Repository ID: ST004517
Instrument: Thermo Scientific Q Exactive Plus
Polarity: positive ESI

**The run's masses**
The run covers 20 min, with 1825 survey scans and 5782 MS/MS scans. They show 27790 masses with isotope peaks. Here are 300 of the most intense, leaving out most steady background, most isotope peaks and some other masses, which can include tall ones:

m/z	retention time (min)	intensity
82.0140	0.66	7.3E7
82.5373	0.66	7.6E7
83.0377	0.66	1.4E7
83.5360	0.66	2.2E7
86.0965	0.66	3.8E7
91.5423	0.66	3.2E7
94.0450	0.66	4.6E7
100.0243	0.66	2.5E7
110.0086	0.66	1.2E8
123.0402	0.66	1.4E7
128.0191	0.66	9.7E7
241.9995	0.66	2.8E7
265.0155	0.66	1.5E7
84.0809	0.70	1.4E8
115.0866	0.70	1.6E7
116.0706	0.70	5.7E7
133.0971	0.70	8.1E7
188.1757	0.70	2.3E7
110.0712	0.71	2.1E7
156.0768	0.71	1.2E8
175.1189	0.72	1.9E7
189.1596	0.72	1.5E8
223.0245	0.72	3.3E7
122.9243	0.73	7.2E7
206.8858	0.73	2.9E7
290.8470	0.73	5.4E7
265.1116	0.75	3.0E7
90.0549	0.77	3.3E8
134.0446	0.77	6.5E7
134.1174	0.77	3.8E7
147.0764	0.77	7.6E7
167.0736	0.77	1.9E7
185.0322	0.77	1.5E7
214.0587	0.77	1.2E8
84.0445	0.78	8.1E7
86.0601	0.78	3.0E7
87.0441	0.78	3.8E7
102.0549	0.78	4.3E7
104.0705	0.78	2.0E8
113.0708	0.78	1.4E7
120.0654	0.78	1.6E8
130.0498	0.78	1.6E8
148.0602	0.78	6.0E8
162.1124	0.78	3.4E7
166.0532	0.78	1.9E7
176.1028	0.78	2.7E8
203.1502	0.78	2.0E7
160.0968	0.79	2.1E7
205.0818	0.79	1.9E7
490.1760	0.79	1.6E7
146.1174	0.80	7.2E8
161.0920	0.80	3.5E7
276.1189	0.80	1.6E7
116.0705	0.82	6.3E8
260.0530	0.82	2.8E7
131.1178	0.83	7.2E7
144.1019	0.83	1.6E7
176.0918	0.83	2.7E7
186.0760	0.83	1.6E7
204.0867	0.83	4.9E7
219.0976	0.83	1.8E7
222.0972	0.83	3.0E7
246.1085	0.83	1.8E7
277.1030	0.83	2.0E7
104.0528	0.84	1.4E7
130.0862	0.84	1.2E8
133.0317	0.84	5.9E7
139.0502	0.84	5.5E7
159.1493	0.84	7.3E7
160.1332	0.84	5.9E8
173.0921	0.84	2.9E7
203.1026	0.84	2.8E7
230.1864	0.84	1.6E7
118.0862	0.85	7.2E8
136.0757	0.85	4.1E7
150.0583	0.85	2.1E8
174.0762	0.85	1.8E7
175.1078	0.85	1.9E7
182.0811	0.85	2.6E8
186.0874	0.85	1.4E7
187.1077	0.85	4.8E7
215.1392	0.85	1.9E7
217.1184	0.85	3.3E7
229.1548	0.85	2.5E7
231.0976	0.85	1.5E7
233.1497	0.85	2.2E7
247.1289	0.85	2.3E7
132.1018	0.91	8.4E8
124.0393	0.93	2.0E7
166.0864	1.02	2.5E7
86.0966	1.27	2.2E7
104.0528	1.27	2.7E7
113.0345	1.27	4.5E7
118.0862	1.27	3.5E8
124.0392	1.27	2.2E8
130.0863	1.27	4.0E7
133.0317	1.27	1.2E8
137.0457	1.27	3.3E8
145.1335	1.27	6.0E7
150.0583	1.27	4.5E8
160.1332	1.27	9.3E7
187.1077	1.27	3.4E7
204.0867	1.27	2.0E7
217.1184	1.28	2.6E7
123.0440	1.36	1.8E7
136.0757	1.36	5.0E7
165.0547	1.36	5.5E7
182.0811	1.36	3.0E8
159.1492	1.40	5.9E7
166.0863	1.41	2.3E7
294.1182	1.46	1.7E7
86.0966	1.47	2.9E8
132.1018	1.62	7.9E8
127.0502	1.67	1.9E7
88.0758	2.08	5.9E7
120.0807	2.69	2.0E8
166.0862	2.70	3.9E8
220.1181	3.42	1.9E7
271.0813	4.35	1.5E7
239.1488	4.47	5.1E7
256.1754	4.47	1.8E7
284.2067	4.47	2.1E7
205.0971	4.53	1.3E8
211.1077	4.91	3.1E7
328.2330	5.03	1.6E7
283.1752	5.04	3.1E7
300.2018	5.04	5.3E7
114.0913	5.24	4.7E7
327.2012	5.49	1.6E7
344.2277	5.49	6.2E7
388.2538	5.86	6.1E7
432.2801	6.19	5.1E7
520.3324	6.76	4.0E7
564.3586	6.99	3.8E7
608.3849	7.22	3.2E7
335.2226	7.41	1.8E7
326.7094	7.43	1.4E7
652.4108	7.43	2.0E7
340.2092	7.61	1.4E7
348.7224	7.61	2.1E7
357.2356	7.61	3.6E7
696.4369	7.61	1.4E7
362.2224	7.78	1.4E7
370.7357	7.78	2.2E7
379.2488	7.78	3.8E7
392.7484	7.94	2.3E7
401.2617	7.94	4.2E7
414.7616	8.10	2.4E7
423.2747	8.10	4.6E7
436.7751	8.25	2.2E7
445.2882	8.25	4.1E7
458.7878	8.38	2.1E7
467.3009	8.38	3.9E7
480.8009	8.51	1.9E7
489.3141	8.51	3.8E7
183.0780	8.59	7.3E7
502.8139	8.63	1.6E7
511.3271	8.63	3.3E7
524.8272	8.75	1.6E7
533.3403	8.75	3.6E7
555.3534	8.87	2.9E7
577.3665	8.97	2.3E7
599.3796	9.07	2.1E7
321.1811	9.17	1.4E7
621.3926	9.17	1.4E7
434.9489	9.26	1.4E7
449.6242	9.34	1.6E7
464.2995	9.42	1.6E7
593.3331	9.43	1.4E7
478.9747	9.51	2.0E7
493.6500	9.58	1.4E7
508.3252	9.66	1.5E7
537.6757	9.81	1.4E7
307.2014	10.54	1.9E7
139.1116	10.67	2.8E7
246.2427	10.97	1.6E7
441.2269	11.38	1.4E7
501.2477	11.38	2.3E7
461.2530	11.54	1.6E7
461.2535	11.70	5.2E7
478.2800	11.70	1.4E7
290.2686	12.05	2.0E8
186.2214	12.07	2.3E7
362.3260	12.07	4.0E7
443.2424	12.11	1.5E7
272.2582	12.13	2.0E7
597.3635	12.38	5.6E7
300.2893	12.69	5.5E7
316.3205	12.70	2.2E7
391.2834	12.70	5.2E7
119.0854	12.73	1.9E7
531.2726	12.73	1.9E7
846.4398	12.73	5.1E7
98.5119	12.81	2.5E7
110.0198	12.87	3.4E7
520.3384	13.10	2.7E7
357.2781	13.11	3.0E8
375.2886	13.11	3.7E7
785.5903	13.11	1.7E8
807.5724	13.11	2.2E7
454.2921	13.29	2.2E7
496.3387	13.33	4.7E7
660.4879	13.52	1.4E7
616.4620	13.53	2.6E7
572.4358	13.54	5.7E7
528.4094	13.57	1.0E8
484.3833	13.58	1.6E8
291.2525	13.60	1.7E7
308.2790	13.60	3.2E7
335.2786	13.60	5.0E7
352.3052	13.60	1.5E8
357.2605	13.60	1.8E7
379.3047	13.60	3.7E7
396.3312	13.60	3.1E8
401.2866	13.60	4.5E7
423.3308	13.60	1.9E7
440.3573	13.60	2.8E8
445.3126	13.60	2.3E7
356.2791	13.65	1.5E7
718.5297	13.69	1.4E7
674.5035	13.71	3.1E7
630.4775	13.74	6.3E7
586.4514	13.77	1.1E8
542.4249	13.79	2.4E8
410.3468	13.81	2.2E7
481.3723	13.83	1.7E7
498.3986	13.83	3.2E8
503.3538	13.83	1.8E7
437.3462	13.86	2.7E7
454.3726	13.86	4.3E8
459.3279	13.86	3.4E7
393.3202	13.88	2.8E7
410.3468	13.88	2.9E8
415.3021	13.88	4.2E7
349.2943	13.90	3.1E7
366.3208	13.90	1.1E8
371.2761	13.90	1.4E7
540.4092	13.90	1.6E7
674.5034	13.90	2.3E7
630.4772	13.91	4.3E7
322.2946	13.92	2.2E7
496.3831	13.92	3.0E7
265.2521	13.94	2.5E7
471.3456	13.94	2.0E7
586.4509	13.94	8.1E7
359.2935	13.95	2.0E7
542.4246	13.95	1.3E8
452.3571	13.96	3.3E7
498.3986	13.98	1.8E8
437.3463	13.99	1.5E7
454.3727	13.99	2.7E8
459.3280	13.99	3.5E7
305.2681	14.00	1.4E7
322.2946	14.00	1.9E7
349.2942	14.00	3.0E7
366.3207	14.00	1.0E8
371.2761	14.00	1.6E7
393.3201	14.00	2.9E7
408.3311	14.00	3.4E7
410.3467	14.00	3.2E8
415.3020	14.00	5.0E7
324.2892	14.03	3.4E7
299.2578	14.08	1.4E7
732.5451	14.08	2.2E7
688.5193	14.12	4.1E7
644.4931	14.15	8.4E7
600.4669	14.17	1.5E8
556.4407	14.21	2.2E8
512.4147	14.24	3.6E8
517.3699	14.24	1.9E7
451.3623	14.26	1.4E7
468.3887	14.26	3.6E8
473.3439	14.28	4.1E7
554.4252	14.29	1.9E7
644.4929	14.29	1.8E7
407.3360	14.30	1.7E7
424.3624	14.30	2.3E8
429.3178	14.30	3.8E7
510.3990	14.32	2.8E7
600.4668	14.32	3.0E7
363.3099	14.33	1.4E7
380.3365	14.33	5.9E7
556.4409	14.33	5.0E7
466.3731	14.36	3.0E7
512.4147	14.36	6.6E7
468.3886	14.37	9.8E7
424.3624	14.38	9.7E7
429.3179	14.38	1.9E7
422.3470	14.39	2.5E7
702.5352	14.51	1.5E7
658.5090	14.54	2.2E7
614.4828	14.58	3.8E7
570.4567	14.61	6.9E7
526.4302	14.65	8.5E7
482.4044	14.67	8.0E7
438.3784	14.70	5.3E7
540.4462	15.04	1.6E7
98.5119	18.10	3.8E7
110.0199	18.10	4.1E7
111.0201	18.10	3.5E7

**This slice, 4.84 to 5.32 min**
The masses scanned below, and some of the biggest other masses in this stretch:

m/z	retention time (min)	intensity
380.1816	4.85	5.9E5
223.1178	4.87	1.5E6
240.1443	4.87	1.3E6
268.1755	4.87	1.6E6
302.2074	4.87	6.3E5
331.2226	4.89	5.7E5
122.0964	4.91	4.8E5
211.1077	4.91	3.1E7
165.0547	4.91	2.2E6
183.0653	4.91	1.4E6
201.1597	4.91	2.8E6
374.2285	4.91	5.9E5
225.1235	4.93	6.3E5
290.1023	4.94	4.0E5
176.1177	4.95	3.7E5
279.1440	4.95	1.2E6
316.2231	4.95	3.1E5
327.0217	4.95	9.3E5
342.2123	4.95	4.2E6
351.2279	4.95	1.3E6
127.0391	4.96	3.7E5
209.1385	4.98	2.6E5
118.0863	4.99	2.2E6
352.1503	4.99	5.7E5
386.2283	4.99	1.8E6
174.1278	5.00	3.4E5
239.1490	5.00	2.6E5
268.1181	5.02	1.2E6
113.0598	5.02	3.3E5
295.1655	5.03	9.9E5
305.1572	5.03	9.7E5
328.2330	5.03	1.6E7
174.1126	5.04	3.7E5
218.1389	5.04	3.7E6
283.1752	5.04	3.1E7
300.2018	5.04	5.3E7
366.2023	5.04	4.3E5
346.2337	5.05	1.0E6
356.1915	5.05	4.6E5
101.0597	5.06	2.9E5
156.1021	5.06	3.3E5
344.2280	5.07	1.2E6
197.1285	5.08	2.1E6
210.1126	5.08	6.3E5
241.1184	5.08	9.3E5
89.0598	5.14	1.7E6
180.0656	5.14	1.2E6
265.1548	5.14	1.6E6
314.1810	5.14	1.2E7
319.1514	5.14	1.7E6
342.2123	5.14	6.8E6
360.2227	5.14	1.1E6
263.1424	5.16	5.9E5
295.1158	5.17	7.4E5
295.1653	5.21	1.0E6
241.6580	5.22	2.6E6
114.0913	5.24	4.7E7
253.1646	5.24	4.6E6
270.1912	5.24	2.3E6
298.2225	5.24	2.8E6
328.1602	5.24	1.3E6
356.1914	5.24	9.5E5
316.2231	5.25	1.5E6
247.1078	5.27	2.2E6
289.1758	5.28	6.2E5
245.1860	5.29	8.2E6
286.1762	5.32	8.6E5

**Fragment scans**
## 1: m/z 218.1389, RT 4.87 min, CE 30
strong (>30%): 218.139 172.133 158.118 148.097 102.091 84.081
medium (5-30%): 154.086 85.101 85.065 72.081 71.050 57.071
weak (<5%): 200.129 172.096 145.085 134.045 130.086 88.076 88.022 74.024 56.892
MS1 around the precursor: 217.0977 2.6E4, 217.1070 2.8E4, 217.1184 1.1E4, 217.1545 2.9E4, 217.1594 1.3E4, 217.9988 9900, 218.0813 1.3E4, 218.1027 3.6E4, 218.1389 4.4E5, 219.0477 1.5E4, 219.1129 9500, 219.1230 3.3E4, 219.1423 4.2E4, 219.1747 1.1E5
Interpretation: Ion formula C10H20NO4+; adduct and structure open.
Annotated peaks:
57.071 = C4H9+
71.050 = C4H7O+
72.081 = C4H10N+
84.081 = C5H10N+
85.065 = C5H9O+
85.101 = C6H13+
88.076 = C4H10NO+
102.091 = C5H12NO+
134.045 = C4H8NO4+
148.097 = C6H14NO3+
154.086 = C8H12NO2+
158.118 = C8H16NO2+
172.133 = C9H18NO2+
200.129 = C10H18NO3+
218.139 = precursor

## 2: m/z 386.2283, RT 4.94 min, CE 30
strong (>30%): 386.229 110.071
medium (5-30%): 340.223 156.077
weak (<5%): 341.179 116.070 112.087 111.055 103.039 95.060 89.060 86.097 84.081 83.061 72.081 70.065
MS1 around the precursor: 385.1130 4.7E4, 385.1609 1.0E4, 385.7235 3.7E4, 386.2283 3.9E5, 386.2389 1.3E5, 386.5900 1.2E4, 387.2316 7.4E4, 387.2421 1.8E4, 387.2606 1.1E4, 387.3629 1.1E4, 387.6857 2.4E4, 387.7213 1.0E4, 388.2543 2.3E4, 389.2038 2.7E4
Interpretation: Tentative composition C18H32N3O6+. Class: Carboxylic acids and derivatives.
Annotated peaks:
70.065 = C4H8N+
72.081 = C4H10N+
83.061 = C4H7N2+
84.081 = C5H10N+
86.097 = C5H12N+
89.060 = C4H9O2+
95.060 = C5H7N2+
103.039 = C4H7O3+
110.071 = C5H8N3+
112.087 = C5H10N3+
116.070 = C5H10NO2+
156.077 = C6H10N3O2+
340.223 = C17H30N3O4+
386.229 = precursor

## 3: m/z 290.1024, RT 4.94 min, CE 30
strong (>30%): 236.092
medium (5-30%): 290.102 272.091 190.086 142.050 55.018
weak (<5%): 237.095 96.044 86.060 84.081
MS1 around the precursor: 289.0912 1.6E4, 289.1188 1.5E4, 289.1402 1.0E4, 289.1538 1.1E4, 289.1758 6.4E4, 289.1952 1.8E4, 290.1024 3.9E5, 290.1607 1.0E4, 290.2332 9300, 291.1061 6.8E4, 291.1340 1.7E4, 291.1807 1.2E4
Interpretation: Tentative composition C15H16NO5+.
Annotated peaks:
55.018 = C3H3O+
86.060 = C4H8NO+
96.044 = C5H6NO+
142.050 = C6H8NO3+
190.086 = C11H12NO2+
236.092 = C12H14NO4+
272.091 = C15H14NO4+
290.102 = precursor

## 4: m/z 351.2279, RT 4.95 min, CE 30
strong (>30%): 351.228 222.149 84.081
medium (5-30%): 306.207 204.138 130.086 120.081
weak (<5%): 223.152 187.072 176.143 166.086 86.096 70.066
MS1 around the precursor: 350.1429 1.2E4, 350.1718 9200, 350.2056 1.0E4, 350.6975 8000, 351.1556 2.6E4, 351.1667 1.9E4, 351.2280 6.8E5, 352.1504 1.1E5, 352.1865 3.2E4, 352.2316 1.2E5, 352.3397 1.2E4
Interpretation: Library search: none. Candidate ion formulas, none certain: C19H31N2O4+ 0.82. If right, neutral C19H30N2O4, [M+H]+. If C19H31N2O4+: peaks explained: 306.207 C18H28NO3+, 222.149 C13H20NO2+, 204.138 C13H18NO+, 130.086 C6H12NO2+, 120.081 C8H10N+, 86.096 C5H12N+, 84.081 C5H10N+, 70.066 C4H8N+.

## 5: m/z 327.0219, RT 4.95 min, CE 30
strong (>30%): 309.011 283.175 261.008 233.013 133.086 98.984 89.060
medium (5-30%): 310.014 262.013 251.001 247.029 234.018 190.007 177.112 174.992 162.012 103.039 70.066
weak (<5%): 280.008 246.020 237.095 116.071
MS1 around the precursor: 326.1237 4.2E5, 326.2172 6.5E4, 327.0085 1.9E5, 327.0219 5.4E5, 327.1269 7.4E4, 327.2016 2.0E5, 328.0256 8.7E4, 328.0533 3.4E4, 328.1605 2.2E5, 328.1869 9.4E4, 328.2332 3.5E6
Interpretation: Tentatively Hirudonucleodisulfide b, CSc1c(C(O)CO)sc2nc3[nH]c(=O)[nH]c(=O)c3nc12 (C11H10N4O4S2, [M+H]+).
Annotated peaks:
103.039 = C4H7O3+
162.012 = C7H4N3S+
233.013 = C9H5N4O2S+
247.029 = C10H7N4O2S+
309.011 = C11H9N4O3S2+
Structure candidates for C11H10N4O4S2 [M+H]+, most likely first:
Hirudonucleodisulfide b, CSc1c(C(O)CO)sc2nc3[nH]c(=O)[nH]c(=O)c3nc12: 0.57
none of these: 0.43

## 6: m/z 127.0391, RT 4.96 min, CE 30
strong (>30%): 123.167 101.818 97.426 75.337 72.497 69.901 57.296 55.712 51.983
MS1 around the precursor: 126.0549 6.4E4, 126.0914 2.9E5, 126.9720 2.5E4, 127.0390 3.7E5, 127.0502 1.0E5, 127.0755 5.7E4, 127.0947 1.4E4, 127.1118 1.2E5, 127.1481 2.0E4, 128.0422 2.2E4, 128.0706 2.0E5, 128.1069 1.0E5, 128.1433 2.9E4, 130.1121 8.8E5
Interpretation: Tentative composition C6H7O3+. Some main peaks are unassigned, so the spectrum may be mixed.

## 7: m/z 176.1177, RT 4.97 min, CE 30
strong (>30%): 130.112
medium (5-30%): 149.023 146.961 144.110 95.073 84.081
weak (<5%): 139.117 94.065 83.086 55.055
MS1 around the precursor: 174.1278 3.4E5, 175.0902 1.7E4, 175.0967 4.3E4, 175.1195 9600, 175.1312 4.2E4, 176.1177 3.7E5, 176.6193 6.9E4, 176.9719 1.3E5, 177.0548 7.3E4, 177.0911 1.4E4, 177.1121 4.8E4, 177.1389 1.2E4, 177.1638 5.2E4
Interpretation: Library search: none. No formula scored well. Neutral losses: CH2O2 to 130.112. Small ions: 84.081 C5H10N+.

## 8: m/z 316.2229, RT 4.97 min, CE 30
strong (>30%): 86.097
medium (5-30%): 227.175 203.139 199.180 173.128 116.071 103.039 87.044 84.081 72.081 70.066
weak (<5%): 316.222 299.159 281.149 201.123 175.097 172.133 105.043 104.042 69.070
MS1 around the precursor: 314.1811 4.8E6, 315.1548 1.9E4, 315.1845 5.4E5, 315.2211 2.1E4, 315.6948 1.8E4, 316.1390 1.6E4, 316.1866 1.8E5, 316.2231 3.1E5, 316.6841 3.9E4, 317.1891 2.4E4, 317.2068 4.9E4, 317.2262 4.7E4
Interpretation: C15H30N3O4+; most likely C15H29N3O4 as [M+H]+. No structure assigned.
Annotated peaks:
70.066 = C4H8N+
72.081 = C4H10N+
84.081 = C5H10N+
86.097 = C5H12N+
87.044 = C4H7O2+
103.039 = C4H7O3+
116.071 = C5H10NO2+
173.128 = C8H17N2O2+
199.180 = C11H23N2O+
201.123 = C9H17N2O3+
203.139 = C9H19N2O3+
227.175 = C12H23N2O2+
316.222 = precursor

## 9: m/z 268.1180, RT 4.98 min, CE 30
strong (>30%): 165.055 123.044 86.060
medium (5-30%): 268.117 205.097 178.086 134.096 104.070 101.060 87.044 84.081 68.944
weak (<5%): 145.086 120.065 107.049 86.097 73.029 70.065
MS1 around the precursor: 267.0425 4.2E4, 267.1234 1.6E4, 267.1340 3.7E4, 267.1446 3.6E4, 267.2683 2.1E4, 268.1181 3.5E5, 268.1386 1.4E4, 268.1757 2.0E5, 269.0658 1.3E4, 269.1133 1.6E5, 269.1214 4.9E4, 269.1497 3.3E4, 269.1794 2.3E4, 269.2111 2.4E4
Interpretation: C13H18NO5+; most likely C13H17NO5 as [M+H]+. No structure assigned. Class: Carboxylic acids and derivatives.
Annotated peaks:
70.065 = C4H8N+
84.081 = C5H10N+
86.060 = C4H8NO+
87.044 = C4H7O2+
101.060 = C5H9O2+
104.070 = C4H10NO2+
107.049 = C7H7O+
120.065 = C4H10NO3+
123.044 = C7H7O2+
134.096 = C9H12N+
165.055 = C9H9O3+
178.086 = C10H12NO2+
268.117 = precursor
Structure candidates for C13H17NO5 [M+H]+, most likely first:
O=C(O)CCCNC(=O)CCc1ccc(O)c(O)c1 (in silico): 0.22
none of these: 0.78

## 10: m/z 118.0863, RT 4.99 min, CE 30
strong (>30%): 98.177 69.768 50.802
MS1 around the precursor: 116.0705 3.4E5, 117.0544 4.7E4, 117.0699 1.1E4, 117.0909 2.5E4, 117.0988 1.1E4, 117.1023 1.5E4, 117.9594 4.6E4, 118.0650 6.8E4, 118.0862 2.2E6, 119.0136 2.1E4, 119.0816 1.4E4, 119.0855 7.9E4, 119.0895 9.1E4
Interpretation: Ion formula C5H12NO2+; adduct and structure open. This scan alone may not settle the call. Some main peaks are unassigned, so the spectrum may be mixed.

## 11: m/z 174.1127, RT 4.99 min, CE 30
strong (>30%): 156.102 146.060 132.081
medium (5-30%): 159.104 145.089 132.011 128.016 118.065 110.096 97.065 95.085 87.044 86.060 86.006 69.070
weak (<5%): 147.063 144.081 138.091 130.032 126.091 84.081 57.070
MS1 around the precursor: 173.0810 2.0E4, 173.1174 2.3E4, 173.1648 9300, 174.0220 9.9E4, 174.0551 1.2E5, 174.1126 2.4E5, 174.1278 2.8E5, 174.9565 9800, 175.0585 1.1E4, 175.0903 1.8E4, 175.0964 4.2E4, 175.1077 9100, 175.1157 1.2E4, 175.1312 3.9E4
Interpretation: Tentative composition C8H16NO3+. The spectrum may be mixed.

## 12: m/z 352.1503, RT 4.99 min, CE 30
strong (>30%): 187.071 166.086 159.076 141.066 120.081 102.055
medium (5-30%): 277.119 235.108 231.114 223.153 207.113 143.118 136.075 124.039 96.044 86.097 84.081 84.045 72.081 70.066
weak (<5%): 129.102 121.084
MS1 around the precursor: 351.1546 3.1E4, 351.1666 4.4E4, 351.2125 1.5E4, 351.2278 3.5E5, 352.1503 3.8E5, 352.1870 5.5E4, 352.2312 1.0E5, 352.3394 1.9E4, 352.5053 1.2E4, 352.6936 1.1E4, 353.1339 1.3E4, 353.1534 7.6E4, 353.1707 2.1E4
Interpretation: [M+H]+ of C16H21N3O6; a weak lead is Gly-Glu-Phe, NCC(=O)NC(CCC(=O)O)C(=O)NC(Cc1ccccc1)C(=O)O or something close to it.
Annotated peaks:
70.066 = C4H8N+
72.081 = C4H10N+
84.045 = C4H6NO+
84.081 = C5H10N+
86.097 = C5H12N+
96.044 = C5H6NO+
102.055 = C4H8NO2+
120.081 = C8H10N+
124.039 = C6H6NO2+
129.102 = C6H13N2O+
136.075 = C8H10NO+
141.066 = C6H9N2O2+
143.118 = C7H15N2O+
159.076 = C6H11N2O3+
166.086 = C9H12NO2+
187.071 = C7H11N2O4+
207.113 = C11H15N2O2+
231.114 = C13H15N2O2+
235.108 = C12H15N2O3+
277.119 = C14H17N2O4+

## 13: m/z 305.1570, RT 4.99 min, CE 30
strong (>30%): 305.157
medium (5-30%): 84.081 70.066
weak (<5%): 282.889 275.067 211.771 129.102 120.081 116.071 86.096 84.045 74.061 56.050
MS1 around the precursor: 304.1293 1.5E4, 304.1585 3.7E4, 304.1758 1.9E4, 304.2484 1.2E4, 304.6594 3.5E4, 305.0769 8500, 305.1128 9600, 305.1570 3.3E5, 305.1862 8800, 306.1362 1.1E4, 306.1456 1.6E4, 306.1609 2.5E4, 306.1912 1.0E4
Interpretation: [M+H]+ of C17H21NO4; probably fenoterol, CC(Cc1ccc(O)cc1)NCC(O)c1cc(O)cc(O)c1 or a near isomer. The selected precursor is its M+1 isotope peak.

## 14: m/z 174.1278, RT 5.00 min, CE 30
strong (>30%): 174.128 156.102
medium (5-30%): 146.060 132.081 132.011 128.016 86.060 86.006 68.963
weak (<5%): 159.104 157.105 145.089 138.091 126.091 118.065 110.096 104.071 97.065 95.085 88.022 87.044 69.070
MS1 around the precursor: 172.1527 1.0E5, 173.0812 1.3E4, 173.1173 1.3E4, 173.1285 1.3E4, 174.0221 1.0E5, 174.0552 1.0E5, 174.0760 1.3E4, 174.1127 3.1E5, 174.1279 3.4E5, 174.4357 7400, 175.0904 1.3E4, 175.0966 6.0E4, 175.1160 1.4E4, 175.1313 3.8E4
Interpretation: Ion formula C12H16N+; adduct and structure open. The spectrum may be mixed.

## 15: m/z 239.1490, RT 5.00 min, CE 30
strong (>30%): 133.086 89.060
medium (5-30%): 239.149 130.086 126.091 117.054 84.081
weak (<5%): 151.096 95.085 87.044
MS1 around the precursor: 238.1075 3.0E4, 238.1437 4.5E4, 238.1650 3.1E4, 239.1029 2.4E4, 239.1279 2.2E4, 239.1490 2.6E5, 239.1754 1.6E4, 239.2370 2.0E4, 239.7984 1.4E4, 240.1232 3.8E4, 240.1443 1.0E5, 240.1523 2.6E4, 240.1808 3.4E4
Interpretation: Likely pentaethylene glycol, OCCOCCOCCOCCOCCO (C10H22O6, [M+H]+). Class: Organooxygen compounds.
Annotated peaks:
89.060 = C4H9O2+ (*CCOCCO)
117.054 = C5H9O3+
239.149 = precursor
Structure candidates for C10H22O6 [M+H]+, most likely first:
pentaethylene glycol, OCCOCCOCCOCCOCCO: 0.87
none of these: 0.13

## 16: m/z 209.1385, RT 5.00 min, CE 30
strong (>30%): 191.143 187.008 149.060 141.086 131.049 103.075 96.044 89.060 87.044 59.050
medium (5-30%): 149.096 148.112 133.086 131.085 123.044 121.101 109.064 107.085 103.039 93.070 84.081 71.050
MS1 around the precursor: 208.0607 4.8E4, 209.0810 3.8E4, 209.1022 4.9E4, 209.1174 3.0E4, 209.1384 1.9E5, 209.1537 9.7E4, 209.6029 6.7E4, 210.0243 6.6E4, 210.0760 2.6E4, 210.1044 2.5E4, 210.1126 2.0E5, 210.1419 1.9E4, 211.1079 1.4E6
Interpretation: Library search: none. No formula scored well. Small ions: 103.075 C5H11O2+, 96.044 C5H6NO+, 89.060 C4H9O2+, 84.081 C5H10N+, 59.050 C3H7O+. The spectrum may be mixed.

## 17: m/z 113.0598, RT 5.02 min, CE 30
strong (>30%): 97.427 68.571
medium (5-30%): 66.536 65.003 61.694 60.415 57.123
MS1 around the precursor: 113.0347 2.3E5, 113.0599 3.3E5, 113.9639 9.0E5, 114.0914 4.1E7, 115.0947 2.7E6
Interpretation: Tentative composition C6H9O2+. Another ion of the same compound would help confirm this. Some main peaks are unassigned, so the spectrum may be mixed. The spectrum may be mixed.

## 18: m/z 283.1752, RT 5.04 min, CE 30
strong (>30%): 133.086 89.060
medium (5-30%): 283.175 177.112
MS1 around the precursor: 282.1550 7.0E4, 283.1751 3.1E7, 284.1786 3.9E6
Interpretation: Hexaethylene glycol, C12H26O7, [M+H]+, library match (level 2). SMILES OCCOCCOCCOCCOCCOCCO Isomers are not excluded. (Organic oxygen compounds > Organooxygen compounds).
Annotated peaks:
89.060 = C4H9O2+ (*CCOCCO)
177.112 = C8H17O4+ (*CCOCCOCCOCCO)
283.175 = precursor

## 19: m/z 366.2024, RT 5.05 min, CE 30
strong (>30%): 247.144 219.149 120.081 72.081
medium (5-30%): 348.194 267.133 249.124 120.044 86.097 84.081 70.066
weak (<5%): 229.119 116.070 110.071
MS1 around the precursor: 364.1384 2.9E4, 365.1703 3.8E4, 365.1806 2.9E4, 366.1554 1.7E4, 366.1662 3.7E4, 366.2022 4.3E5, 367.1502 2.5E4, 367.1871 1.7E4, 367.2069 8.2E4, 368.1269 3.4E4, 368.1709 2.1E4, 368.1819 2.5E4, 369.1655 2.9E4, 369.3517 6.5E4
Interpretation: [M+H]+ of C18H27N3O5; a weak lead is Val-Phe-Thr, CC(C)C(N)C(=O)NC(Cc1ccccc1)C(=O)NC(C(=O)O)C(C)O or something close to it. Class: Polypeptides.
Annotated peaks:
70.066 = C4H8N+
72.081 = C4H10N+
84.081 = C5H10N+
86.097 = C5H12N+
120.044 = C7H6NO+
120.081 = C8H10N+
219.149 = C13H19N2O+
229.119 = C10H17N2O4+
247.144 = C14H19N2O2+
249.124 = C13H17N2O3+
267.133 = C13H19N2O4+

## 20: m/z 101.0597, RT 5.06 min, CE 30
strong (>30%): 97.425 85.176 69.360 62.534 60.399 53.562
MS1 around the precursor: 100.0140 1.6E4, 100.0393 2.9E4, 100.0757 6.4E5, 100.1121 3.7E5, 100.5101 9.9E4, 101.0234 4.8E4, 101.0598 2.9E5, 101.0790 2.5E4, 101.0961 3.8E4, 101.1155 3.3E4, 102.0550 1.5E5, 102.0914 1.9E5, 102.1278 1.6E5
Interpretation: Tentative composition C5H9O2+. Another ion of the same compound would help confirm this. Some main peaks are unassigned, so the spectrum may be mixed.

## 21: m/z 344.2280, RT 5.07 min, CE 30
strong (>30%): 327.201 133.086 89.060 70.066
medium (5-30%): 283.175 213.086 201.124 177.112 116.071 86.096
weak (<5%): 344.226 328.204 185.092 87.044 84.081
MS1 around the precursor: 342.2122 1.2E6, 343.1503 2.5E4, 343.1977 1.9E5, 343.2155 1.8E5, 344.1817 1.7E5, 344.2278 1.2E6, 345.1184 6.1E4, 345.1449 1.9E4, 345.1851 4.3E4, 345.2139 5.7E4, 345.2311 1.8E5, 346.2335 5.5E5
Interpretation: Ion formula C14H34NO8+; adduct and structure open. Class: Organooxygen compounds.
Annotated peaks:
89.060 = C4H9O2+
177.112 = C8H17O4+
283.175 = C12H27O7+
327.201 = C14H31O8+
344.226 = precursor

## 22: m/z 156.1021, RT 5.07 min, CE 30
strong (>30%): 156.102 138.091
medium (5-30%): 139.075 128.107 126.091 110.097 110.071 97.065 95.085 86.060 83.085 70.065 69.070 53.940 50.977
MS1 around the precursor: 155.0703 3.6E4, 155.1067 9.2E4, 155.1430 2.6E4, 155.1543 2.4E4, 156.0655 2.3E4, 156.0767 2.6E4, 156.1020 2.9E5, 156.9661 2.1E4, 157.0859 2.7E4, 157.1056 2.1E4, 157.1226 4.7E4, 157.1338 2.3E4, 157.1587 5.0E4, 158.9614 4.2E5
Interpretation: Ion formula C8H14NO2+; adduct and structure open.
Annotated peaks:
69.070 = C5H9+
70.065 = C4H8N+
83.085 = C6H11+
86.060 = C4H8NO+
95.085 = C7H11+
97.065 = C6H9O+
110.097 = C7H12N+
126.091 = C7H12NO+
128.107 = C7H14NO+
138.091 = C8H12NO+
139.075 = C8H11O2+
156.102 = precursor

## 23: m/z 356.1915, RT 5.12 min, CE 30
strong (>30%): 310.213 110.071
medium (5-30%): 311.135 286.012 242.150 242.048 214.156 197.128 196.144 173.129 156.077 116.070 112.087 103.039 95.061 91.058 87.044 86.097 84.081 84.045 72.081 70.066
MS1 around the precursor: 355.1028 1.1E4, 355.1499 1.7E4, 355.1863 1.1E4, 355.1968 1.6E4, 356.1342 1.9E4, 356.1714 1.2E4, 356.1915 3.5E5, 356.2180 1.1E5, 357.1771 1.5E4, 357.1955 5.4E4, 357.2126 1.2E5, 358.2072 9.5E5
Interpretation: Ion formula C14H30NO9+; adduct and structure open. This scan alone may not settle the call.

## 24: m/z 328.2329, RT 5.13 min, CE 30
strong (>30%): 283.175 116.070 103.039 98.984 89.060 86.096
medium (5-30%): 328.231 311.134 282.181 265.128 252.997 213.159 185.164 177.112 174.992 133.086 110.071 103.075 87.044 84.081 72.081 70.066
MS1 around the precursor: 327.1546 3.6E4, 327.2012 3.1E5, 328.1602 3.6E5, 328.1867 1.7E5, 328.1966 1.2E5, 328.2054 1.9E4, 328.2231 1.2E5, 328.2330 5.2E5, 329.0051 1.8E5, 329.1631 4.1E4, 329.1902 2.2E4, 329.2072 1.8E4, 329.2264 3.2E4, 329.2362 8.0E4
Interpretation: Tentative composition C14H34NO7+. Class: Organooxygen compounds. This scan alone may not settle the call. The spectrum may be mixed.
Annotated peaks:
87.044 = C4H7O2+
89.060 = C4H9O2+
103.039 = C4H7O3+
103.075 = C5H11O2+
177.112 = C8H17O4+
283.175 = C12H27O7+
328.231 = precursor

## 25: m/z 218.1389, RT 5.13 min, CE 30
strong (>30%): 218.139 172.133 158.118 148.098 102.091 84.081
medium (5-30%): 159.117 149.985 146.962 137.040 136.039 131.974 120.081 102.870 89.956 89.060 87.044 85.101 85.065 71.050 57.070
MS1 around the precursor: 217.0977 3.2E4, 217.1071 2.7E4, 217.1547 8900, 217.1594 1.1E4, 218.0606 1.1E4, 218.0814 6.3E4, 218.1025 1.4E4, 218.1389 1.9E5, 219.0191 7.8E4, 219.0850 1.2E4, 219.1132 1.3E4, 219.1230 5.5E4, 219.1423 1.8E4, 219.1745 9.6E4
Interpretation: Ion formula C10H20NO4+; adduct and structure open. Class: Carboxylic acids and derivatives.
Annotated peaks:
57.070 = C4H9+
71.050 = C4H7O+
84.081 = C5H10N+
85.065 = C5H9O+
85.101 = C6H13+
87.044 = C4H7O2+
89.060 = C4H9O2+
102.091 = C5H12NO+
120.081 = C8H10N+
148.098 = C6H14NO3+
158.118 = C8H16NO2+
172.133 = C9H18NO2+
218.139 = precursor

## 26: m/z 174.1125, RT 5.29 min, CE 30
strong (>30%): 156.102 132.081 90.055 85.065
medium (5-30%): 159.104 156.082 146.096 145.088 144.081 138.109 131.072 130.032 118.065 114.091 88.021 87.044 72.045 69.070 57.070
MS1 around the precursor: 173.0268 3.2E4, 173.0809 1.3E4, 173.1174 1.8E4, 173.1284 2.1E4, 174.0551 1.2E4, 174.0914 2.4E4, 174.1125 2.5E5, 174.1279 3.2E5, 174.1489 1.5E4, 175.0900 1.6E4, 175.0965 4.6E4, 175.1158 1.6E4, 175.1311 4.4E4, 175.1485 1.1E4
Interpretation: C8H16NO3+; most likely C8H15NO3 as [M+H]+. No structure assigned.
Annotated peaks:
57.070 = C4H9+
69.070 = C5H9+
72.045 = C3H6NO+
85.065 = C5H9O+
87.044 = C4H7O2+
90.055 = C3H8NO2+
114.091 = C6H12NO+
156.102 = C8H14NO2+

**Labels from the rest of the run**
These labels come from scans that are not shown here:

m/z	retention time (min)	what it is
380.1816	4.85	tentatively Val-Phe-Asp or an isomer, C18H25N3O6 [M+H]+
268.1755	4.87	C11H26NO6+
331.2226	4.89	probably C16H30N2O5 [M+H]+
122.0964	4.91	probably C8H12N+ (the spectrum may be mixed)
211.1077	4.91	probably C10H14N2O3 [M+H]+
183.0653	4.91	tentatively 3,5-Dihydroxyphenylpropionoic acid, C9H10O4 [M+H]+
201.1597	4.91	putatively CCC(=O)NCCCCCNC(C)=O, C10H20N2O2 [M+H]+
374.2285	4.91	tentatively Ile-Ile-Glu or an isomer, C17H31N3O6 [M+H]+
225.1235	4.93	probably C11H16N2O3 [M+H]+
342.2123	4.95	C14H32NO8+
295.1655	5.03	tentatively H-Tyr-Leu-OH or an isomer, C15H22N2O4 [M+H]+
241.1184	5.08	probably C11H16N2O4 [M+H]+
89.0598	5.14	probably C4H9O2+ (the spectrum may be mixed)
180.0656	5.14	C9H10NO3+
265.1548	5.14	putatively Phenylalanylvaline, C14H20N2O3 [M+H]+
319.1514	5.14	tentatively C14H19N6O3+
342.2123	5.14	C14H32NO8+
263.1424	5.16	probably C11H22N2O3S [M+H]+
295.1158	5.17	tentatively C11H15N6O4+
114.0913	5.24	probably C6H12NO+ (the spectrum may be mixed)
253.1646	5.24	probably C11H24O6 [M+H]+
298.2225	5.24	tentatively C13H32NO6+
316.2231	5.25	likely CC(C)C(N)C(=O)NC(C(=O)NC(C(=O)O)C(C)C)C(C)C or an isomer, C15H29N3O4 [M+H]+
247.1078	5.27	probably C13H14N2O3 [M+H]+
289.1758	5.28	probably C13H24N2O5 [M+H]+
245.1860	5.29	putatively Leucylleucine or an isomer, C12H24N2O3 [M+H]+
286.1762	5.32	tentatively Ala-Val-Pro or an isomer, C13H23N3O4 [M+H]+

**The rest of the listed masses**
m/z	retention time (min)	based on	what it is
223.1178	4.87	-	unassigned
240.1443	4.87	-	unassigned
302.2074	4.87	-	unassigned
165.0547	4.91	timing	probably [M+H-H2O]+ of the molecule that gives 183.0653 (tentatively 3,5-Dihydroxyphenylpropionoic acid)
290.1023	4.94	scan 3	tentatively C15H16NO5+
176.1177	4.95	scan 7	unassigned
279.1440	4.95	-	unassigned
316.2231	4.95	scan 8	probably C15H29N3O4 [M+H]+
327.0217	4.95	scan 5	tentatively Hirudonucleodisulfide b, C11H10N4O4S2 [M+H]+
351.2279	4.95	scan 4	unassigned
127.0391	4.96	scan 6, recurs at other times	tentatively C6H7O3+ (the spectrum may be mixed) (perhaps background, or a peak's tail)
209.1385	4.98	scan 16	unassigned
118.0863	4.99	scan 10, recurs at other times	probably C5H12NO2+ (the spectrum may be mixed) (perhaps background, or a peak's tail)
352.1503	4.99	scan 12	tentatively Gly-Glu-Phe or an isomer, C16H21N3O6 [M+H]+
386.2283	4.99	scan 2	tentatively C18H32N3O6+
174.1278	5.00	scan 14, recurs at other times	probably C12H16N+ (the spectrum may be mixed) (perhaps background, or a peak's tail)
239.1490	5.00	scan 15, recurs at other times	likely pentaethylene glycol, C10H22O6 [M+H]+, usually a lab contaminant (perhaps background, or a peak's tail)
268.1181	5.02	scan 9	probably C13H17NO5 [M+H]+
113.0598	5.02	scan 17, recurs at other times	tentatively C6H9O2+ (the spectrum may be mixed) (perhaps background, or a peak's tail)
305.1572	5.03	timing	probably [M+Na]+ of the molecule that gives 283.1752 (putatively Hexaethylene glycol), usually a lab contaminant
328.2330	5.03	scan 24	tentatively C14H34NO7+ (the spectrum may be mixed), in a PEG-type series, so probably a contaminant
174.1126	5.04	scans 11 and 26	probably C8H15NO3 [M+H]+
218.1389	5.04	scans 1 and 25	C10H20NO4+
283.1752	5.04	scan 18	putatively Hexaethylene glycol, C12H26O7 [M+H]+, usually a lab contaminant
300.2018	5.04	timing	probably [M+NH4]+ of the molecule that gives 283.1752 (putatively Hexaethylene glycol), usually a lab contaminant
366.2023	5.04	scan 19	tentatively Val-Phe-Thr or an isomer, C18H27N3O5 [M+H]+
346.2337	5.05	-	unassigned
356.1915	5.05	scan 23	probably C14H30NO9+
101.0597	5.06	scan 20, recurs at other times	tentatively C5H9O2+ (the spectrum may be mixed) (perhaps background, or a peak's tail)
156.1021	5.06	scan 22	C8H14NO2+
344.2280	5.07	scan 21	C14H34NO8+
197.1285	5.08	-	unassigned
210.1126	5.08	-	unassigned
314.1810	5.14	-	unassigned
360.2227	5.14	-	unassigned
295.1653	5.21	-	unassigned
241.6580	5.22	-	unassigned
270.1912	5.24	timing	probably [M+NH4]+ of the molecule that gives 253.1646 (C11H24O6)
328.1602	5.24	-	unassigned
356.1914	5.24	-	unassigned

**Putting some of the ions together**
- At 4.91 min, 2 masses probably come from one molecule, tentatively 3,5-Dihydroxyphenylpropionoic acid (C9H10O4): 183.0653 [M+H]+ and 165.0547 [M+H-H2O]+.
- At 5.04 min, 3 masses probably come from one molecule, putatively Hexaethylene glycol (C12H26O7), usually a lab contaminant: 283.1752 [M+H]+, 305.1572 [M+Na]+ and 300.2018 [M+NH4]+.
- At 5.24 min, 2 masses probably come from one molecule, C11H24O6: 253.1646 [M+H]+ and 270.1912 [M+NH4]+.